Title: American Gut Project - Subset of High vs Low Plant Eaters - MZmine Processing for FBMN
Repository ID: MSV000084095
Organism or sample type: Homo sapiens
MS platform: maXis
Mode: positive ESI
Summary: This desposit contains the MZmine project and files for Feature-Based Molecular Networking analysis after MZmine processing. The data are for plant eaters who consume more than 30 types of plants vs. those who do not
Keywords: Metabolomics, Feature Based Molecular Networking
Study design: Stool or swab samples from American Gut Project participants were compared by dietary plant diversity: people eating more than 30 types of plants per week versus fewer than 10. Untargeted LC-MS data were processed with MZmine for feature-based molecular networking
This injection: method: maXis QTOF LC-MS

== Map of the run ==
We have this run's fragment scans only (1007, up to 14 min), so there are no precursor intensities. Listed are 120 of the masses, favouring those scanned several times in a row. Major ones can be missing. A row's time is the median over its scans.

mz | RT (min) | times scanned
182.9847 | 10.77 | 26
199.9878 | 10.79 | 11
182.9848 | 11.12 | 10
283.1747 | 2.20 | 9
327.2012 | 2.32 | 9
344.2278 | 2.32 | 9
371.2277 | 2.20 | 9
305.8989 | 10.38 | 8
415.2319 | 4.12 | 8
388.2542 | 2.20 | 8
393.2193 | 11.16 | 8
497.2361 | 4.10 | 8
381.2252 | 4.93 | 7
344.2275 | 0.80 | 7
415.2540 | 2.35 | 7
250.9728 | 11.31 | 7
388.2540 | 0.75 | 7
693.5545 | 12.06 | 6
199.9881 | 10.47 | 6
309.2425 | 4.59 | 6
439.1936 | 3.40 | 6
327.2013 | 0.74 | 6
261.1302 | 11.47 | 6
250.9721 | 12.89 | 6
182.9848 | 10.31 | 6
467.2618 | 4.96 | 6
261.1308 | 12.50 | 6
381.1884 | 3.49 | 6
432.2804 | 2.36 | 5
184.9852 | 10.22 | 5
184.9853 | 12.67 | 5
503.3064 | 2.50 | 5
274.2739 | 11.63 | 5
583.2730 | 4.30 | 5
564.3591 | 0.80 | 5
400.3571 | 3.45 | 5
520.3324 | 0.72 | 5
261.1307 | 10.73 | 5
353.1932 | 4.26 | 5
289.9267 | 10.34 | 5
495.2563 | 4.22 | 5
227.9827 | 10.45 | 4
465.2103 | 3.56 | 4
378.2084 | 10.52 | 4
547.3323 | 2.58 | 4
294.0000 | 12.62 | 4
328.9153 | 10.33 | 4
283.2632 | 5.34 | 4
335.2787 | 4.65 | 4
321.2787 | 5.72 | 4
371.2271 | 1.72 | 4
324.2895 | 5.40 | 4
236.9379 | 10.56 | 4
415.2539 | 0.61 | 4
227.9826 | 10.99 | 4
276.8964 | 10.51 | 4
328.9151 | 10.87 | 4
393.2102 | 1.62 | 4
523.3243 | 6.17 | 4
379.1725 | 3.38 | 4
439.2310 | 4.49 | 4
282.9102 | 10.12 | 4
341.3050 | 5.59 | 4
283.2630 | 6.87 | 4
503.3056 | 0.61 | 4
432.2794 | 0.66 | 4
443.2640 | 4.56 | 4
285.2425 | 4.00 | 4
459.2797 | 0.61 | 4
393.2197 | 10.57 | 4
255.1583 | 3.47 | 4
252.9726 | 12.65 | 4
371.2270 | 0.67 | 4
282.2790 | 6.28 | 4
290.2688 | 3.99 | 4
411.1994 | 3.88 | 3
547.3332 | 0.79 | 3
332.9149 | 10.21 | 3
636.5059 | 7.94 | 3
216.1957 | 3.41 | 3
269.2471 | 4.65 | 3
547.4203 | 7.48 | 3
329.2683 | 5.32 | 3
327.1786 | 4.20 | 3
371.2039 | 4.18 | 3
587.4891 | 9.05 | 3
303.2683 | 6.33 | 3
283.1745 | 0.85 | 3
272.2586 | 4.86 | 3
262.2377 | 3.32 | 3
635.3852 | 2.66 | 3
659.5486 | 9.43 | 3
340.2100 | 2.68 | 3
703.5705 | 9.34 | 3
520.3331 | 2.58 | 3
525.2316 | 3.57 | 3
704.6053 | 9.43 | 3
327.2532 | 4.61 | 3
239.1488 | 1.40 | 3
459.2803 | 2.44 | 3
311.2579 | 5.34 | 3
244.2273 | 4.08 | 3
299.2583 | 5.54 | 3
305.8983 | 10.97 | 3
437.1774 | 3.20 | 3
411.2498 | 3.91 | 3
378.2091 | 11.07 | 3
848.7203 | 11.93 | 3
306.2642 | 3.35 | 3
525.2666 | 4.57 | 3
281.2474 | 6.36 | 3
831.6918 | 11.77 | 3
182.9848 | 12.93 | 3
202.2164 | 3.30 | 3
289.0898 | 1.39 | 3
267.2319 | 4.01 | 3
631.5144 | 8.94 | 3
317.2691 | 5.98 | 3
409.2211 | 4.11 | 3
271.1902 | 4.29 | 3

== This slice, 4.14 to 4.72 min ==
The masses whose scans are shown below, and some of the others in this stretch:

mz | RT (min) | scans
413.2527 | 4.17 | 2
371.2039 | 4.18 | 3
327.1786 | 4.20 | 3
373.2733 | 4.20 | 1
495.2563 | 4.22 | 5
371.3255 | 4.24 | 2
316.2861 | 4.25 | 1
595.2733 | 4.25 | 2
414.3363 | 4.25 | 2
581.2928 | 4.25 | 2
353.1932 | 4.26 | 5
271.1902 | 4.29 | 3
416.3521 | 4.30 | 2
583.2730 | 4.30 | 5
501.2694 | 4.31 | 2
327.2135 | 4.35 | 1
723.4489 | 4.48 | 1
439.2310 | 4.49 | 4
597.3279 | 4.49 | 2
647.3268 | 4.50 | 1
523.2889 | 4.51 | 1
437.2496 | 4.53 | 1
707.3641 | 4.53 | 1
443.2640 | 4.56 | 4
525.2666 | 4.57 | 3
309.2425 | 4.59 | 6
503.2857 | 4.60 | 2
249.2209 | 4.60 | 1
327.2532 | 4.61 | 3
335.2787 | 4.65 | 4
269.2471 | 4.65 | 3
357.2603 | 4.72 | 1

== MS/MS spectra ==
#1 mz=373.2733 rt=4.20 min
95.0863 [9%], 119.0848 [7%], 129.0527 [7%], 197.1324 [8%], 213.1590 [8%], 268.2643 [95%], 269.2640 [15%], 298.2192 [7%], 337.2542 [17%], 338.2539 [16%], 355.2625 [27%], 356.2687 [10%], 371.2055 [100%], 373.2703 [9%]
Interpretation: Tentative composition C24H37O3+. Some main peaks are unassigned, so the spectrum may be mixed.

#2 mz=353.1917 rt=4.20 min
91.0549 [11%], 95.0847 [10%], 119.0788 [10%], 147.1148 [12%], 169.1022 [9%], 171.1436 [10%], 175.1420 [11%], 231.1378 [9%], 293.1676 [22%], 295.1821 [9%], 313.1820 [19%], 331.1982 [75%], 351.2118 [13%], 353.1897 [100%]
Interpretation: Losses from the precursor: C2H4O2 to 293.1676. Low-mass fragments fit 95.0847 C7H11+. No confident formula. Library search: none.

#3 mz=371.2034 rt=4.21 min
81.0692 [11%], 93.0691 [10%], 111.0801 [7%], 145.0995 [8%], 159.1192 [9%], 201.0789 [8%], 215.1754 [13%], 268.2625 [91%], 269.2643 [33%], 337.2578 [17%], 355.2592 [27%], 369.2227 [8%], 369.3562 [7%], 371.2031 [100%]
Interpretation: Low-mass fragments fit 145.0995 C11H13+, 111.0801 C7H11O+, 93.0691 C7H9+, 81.0692 C6H9+. No confident formula. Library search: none.

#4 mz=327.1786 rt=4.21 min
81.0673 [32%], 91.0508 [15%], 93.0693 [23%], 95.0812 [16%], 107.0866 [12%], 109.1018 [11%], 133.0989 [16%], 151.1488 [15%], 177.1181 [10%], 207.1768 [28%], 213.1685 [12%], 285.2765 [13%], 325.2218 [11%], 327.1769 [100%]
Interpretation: Low-mass fragments fit 93.0693 C7H9+. No confident formula. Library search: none.

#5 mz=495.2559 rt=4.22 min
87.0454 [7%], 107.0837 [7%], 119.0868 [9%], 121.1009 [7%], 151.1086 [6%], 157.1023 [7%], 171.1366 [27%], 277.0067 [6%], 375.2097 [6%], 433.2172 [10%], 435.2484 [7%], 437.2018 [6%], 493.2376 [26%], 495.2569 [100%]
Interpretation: Tentative composition C24H40NaO9+. This scan alone may not settle the call.

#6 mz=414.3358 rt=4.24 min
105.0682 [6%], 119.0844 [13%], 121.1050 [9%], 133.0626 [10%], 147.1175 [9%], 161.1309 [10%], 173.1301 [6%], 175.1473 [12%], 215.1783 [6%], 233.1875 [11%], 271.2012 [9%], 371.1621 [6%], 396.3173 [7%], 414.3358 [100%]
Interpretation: Ion formula C27H44NO2+; adduct and structure open.

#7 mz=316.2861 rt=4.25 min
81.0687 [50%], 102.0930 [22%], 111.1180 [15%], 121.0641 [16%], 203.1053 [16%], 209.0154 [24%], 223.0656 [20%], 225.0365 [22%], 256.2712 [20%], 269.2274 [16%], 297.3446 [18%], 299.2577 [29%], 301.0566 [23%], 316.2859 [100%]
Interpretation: Losses from the precursor: NH3 to 299.2577. Low-mass fragments fit 81.0687 C6H9+. No confident formula. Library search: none.

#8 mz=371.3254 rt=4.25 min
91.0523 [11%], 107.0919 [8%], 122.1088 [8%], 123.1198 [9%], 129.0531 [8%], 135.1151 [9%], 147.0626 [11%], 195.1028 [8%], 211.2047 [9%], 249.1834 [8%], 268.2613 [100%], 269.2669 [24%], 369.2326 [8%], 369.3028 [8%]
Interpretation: Ion formula C21H43N2O3+; adduct and structure open. This scan alone may not settle the call.
Peak formulas, by exact mass: 129.0531 = C6H9O3+ | 135.1151 = C10H15+ | 211.2047 = C14H27O+ | 268.2613 = C17H34NO+

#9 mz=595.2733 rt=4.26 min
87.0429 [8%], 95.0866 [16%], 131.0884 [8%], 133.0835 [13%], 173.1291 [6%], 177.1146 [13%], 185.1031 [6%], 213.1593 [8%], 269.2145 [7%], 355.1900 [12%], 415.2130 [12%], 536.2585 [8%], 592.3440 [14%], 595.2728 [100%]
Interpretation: Tentative composition C28H44NaO12+. This scan alone may not settle the call.

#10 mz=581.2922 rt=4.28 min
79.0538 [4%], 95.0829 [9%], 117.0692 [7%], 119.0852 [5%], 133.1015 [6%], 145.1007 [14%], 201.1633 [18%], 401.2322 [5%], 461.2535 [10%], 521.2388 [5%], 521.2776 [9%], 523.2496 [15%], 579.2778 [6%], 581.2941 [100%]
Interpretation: Low-mass fragments fit 145.1007 C11H13+, 119.0852 C9H11+, 117.0692 C9H9+, 79.0538 C6H7+. No confident formula. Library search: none.

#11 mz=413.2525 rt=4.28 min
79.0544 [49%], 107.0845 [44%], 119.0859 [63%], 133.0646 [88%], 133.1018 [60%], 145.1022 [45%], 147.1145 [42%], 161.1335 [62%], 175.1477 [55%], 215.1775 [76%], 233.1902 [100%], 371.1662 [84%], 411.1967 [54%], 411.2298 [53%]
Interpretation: Tentative composition C22H37O7+.

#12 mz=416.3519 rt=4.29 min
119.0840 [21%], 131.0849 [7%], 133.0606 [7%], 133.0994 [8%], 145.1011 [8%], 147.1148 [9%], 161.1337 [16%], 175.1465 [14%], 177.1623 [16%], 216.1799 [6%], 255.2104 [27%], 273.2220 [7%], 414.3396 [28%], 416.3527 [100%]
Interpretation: Ion formula C27H46NO2+; adduct and structure open.

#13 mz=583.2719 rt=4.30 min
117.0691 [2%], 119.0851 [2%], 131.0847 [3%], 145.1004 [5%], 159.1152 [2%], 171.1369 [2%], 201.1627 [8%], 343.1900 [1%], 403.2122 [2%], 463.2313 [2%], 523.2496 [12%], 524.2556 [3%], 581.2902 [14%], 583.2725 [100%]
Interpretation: Losses from the precursor: C2H4O2 to 523.2496. Low-mass fragments fit 159.1152 C12H15+, 145.1004 C11H13+, 131.0847 C10H11+, 119.0851 C9H11+, 117.0691 C9H9+. No confident formula. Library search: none.

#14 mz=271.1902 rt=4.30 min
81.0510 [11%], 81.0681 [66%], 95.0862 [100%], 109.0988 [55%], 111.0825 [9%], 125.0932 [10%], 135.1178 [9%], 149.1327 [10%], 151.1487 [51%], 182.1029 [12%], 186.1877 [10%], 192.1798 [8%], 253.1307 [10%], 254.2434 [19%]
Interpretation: Ion formula C15H27O4+; adduct and structure open. This scan alone may not settle the call. Some main peaks are unassigned, so the spectrum may be mixed.

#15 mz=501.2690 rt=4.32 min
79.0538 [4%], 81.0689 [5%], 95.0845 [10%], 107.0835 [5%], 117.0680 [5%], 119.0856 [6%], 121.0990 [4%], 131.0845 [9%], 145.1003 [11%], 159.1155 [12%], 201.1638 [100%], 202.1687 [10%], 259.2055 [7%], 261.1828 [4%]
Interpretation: Ion C25H41O10+, likely [M+H]+ of C25H40O10; structure open.
Peak formulas, by exact mass: 79.0538 = C6H7+ | 81.0689 = C6H9+ | 95.0845 = C7H11+ | 119.0856 = C9H11+ | 131.0845 = C10H11+ | 145.1003 = C11H13+ | 159.1155 = C12H15+ | 201.1638 = C15H21+ | 259.2055 = C18H27O+ | 261.1828 = C17H25O2+

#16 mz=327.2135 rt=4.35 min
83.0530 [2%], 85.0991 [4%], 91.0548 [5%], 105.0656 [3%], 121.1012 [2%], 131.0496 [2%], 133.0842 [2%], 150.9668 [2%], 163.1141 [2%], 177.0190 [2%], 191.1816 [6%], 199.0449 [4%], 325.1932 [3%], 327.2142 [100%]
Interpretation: Ion formula C16H32NaO5+; adduct and structure open. Another ion of the same compound would help confirm this.

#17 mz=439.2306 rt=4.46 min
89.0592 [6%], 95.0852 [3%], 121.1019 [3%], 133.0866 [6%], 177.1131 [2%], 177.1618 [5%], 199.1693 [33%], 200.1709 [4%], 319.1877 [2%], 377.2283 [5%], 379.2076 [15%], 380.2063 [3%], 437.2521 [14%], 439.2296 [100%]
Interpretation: Ion C21H36NaO8+, likely [M+Na]+ of C21H36O8; structure open. Likely class: Carboxylic acids and derivatives.
Ranked candidates for C21H36O8 [M+Na]+: [(2S,3S,4R)-2,3,4-triacetyloxytridecyl] acetate, CCCCCCCCCC(OC(C)=O)C(OC(C)=O)C(COC(C)=O)OC(C)=O (16%) | [7-acetyloxy-4,4-bis(3-acetyloxypropyl)heptyl] acetate, CC(=O)OCCCC(CCCOC(C)=O)(CCCOC(C)=O)CCCOC(C)=O (9%) | none of these (75%)
Peak formulas, by exact mass: 89.0592 = C4H9O2+ | 95.0852 = C7H11+ | 177.1618 = C13H21+ | 199.1693 = C12H23O2+ | 377.2283 = C20H34NaO5+ (loss of CH2O3) | 379.2076 = C19H32NaO6+ (loss of C2H4O2) | 439.2296 = C21H36NaO8+ (precursor)

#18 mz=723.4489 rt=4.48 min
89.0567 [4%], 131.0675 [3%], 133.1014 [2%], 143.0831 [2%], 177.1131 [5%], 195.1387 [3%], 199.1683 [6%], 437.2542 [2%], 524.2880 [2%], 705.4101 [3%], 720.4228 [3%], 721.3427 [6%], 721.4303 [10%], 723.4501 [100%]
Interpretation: Ion formula C34H68NaO14+; adduct and structure open. Another ion of the same compound would help confirm this.

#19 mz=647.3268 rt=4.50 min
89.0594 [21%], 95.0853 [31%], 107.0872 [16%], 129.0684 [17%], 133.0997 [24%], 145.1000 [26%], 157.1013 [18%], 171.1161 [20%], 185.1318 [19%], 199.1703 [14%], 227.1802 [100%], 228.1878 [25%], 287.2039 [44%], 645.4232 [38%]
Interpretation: Tentative composition C31H51O14+. Another ion of the same compound would help confirm this.

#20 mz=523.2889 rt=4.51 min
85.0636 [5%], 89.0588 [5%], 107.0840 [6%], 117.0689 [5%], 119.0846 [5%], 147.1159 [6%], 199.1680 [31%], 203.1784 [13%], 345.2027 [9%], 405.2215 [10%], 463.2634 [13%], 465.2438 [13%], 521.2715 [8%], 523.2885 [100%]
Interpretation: Losses from the precursor: C2H4O2 to 463.2634. Low-mass fragments fit 147.1159 C11H15+, 119.0846 C9H11+, 117.0689 C9H9+, 107.0840 C8H11+, 89.0588 C4H9O2+. Commonly read as 89.0588 (polyethylene glycol unit), though other structures fit. Tentative formulas, best first: C26H44NaO9+ 0.10. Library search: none.

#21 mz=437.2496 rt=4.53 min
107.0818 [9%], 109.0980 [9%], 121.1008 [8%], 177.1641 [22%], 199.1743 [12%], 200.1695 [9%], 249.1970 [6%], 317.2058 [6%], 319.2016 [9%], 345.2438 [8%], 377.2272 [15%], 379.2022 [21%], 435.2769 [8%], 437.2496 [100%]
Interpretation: Tentative composition C22H38NaO7+. This scan alone may not settle the call.

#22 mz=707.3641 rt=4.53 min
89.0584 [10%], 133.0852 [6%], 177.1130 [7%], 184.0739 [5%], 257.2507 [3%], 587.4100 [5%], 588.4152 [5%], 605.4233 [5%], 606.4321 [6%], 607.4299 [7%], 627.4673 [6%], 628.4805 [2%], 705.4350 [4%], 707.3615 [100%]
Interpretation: Low-mass fragments fit 89.0584 C4H9O2+. Commonly read as 89.0584 (polyethylene glycol unit), though other structures fit. No confident formula. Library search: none.

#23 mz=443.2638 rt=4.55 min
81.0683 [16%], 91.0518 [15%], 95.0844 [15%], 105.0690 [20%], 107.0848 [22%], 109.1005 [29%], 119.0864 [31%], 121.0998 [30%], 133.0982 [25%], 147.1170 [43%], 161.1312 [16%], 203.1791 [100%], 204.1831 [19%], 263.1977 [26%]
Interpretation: Ion formula C23H39O8+; adduct and structure open. This scan alone may not settle the call.

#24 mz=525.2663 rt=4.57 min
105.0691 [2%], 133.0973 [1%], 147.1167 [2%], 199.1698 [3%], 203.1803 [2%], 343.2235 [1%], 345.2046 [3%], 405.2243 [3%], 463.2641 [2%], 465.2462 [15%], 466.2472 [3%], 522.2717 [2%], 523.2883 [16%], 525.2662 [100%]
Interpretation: Tentative composition C25H42NaO10+. Another ion of the same compound would help confirm this.

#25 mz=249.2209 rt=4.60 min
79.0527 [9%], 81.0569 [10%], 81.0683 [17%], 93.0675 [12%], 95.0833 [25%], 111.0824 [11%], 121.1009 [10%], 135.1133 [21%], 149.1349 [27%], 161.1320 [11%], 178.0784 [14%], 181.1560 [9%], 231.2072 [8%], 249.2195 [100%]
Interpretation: Ion formula C17H29O+; adduct and structure open. Some main peaks are unassigned, so the spectrum may be mixed.

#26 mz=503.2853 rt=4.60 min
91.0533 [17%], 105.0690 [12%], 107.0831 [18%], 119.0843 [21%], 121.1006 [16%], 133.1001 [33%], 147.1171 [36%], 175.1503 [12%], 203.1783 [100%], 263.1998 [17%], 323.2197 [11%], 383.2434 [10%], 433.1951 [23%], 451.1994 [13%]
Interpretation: Tentative composition C25H43O10+. Another ion of the same compound would help confirm this.
Peak formulas, by exact mass: 91.0533 = C7H7+ | 105.0690 = C8H9+ | 119.0843 = C9H11+ | 121.1006 = C9H13+ | 133.1001 = C10H13+ | 203.1783 = C15H23+ | 263.1998 = C17H27O2+ | 323.2197 = C19H31O4+

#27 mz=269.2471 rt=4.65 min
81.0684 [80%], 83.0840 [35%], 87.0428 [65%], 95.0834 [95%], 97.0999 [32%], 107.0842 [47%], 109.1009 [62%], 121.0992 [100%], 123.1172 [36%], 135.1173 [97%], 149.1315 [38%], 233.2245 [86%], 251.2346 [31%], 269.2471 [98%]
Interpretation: Ion formula C17H33O2+; adduct and structure open. This scan alone may not settle the call.

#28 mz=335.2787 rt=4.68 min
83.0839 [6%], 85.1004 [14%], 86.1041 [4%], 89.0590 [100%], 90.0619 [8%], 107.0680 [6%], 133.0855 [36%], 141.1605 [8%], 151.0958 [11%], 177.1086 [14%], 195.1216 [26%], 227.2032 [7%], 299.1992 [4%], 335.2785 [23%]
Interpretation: Ion C18H39O5+, likely [M+H]+ of C18H38O5; structure open. This scan alone may not settle the call.
Ranked candidates for C18H38O5 [M+H]+: 2-[2-[2-(2-decoxyethoxy)ethoxy]ethoxy]ethanol, CCCCCCCCCCOCCOCCOCCOCCO (32%) | 2-[2-[2-[2-(3-methylnonoxy)ethoxy]ethoxy]ethoxy]ethanol, CCCCCCC(C)CCOCCOCCOCCOCCO (5%) | 2-[2-[2-[2-(4-methylnonoxy)ethoxy]ethoxy]ethoxy]ethanol, CCCCCC(C)CCCOCCOCCOCCOCCO (4%) | 2-[2-[2-[2-(6-methylnonoxy)ethoxy]ethoxy]ethoxy]ethanol, CCCC(C)CCCCCOCCOCCOCCOCCO (4%) | 2-[2-[2-[2-(7-methylnonoxy)ethoxy]ethoxy]ethoxy]ethanol, CCC(C)CCCCCCOCCOCCOCCOCCO (3%) | none of these (52%)
Peak formulas, by exact mass: 85.1004 = C6H13+ | 151.0958 = C6H15O4+ | 195.1216 = C8H19O5+ | 335.2785 = C18H39O5+ (precursor)

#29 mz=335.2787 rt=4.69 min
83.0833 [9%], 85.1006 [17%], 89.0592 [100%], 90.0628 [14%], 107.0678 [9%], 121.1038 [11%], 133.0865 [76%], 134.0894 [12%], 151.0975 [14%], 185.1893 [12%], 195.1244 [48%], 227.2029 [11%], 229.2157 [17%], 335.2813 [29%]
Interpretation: Tentative composition C18H39O5+. This scan alone may not settle the call.

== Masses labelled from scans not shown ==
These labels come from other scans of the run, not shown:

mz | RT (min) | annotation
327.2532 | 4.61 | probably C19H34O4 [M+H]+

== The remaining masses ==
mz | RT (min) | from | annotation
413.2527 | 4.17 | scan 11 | tentatively C22H37O7+
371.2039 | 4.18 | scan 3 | unassigned
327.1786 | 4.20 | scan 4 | unassigned
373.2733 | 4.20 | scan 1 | tentatively C24H37O3+ (the spectrum may be mixed)
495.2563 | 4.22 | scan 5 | tentatively C24H40NaO9+
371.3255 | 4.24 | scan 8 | probably C21H43N2O3+
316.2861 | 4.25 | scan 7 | unassigned
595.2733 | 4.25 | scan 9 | tentatively C28H44NaO12+
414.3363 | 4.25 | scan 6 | probably C27H44NO2+
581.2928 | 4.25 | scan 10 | unassigned
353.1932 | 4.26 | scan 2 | unassigned
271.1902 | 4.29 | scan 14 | probably C15H27O4+ (the spectrum may be mixed)
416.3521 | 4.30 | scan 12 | probably C27H46NO2+
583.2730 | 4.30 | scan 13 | unassigned
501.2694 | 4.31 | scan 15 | probably C25H40O10 [M+H]+
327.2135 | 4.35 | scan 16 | probably C16H32NaO5+
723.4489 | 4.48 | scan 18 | probably C34H68NaO14+
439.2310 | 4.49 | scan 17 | probably C21H36O8 [M+Na]+
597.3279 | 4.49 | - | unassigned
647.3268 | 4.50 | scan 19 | tentatively C31H51O14+
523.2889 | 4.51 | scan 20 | unassigned
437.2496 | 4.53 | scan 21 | tentatively C22H38NaO7+
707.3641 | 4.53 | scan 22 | unassigned
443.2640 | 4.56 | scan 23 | probably C23H39O8+
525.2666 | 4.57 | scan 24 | tentatively C25H42NaO10+
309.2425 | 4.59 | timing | probably [M+H-H2O]+ of the molecule that gives 327.2532 (C19H34O4)
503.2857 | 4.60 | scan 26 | tentatively C25H43O10+
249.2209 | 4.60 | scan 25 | probably C17H29O+ (the spectrum may be mixed)
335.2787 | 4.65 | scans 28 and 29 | probably C18H38O5 [M+H]+
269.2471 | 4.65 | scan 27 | probably C17H33O2+
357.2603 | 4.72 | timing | probably [M+Na]+ of the molecule that gives 335.2787 (C18H38O5)

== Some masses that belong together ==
- At 4.61 min, 2 masses probably come from one molecule, C19H34O4: 327.2532 [M+H]+ and 309.2425 [M+H-H2O]+.
- At 4.65 min, 2 masses probably come from one molecule, C18H38O5: 335.2787 [M+H]+ and 357.2603 [M+Na]+.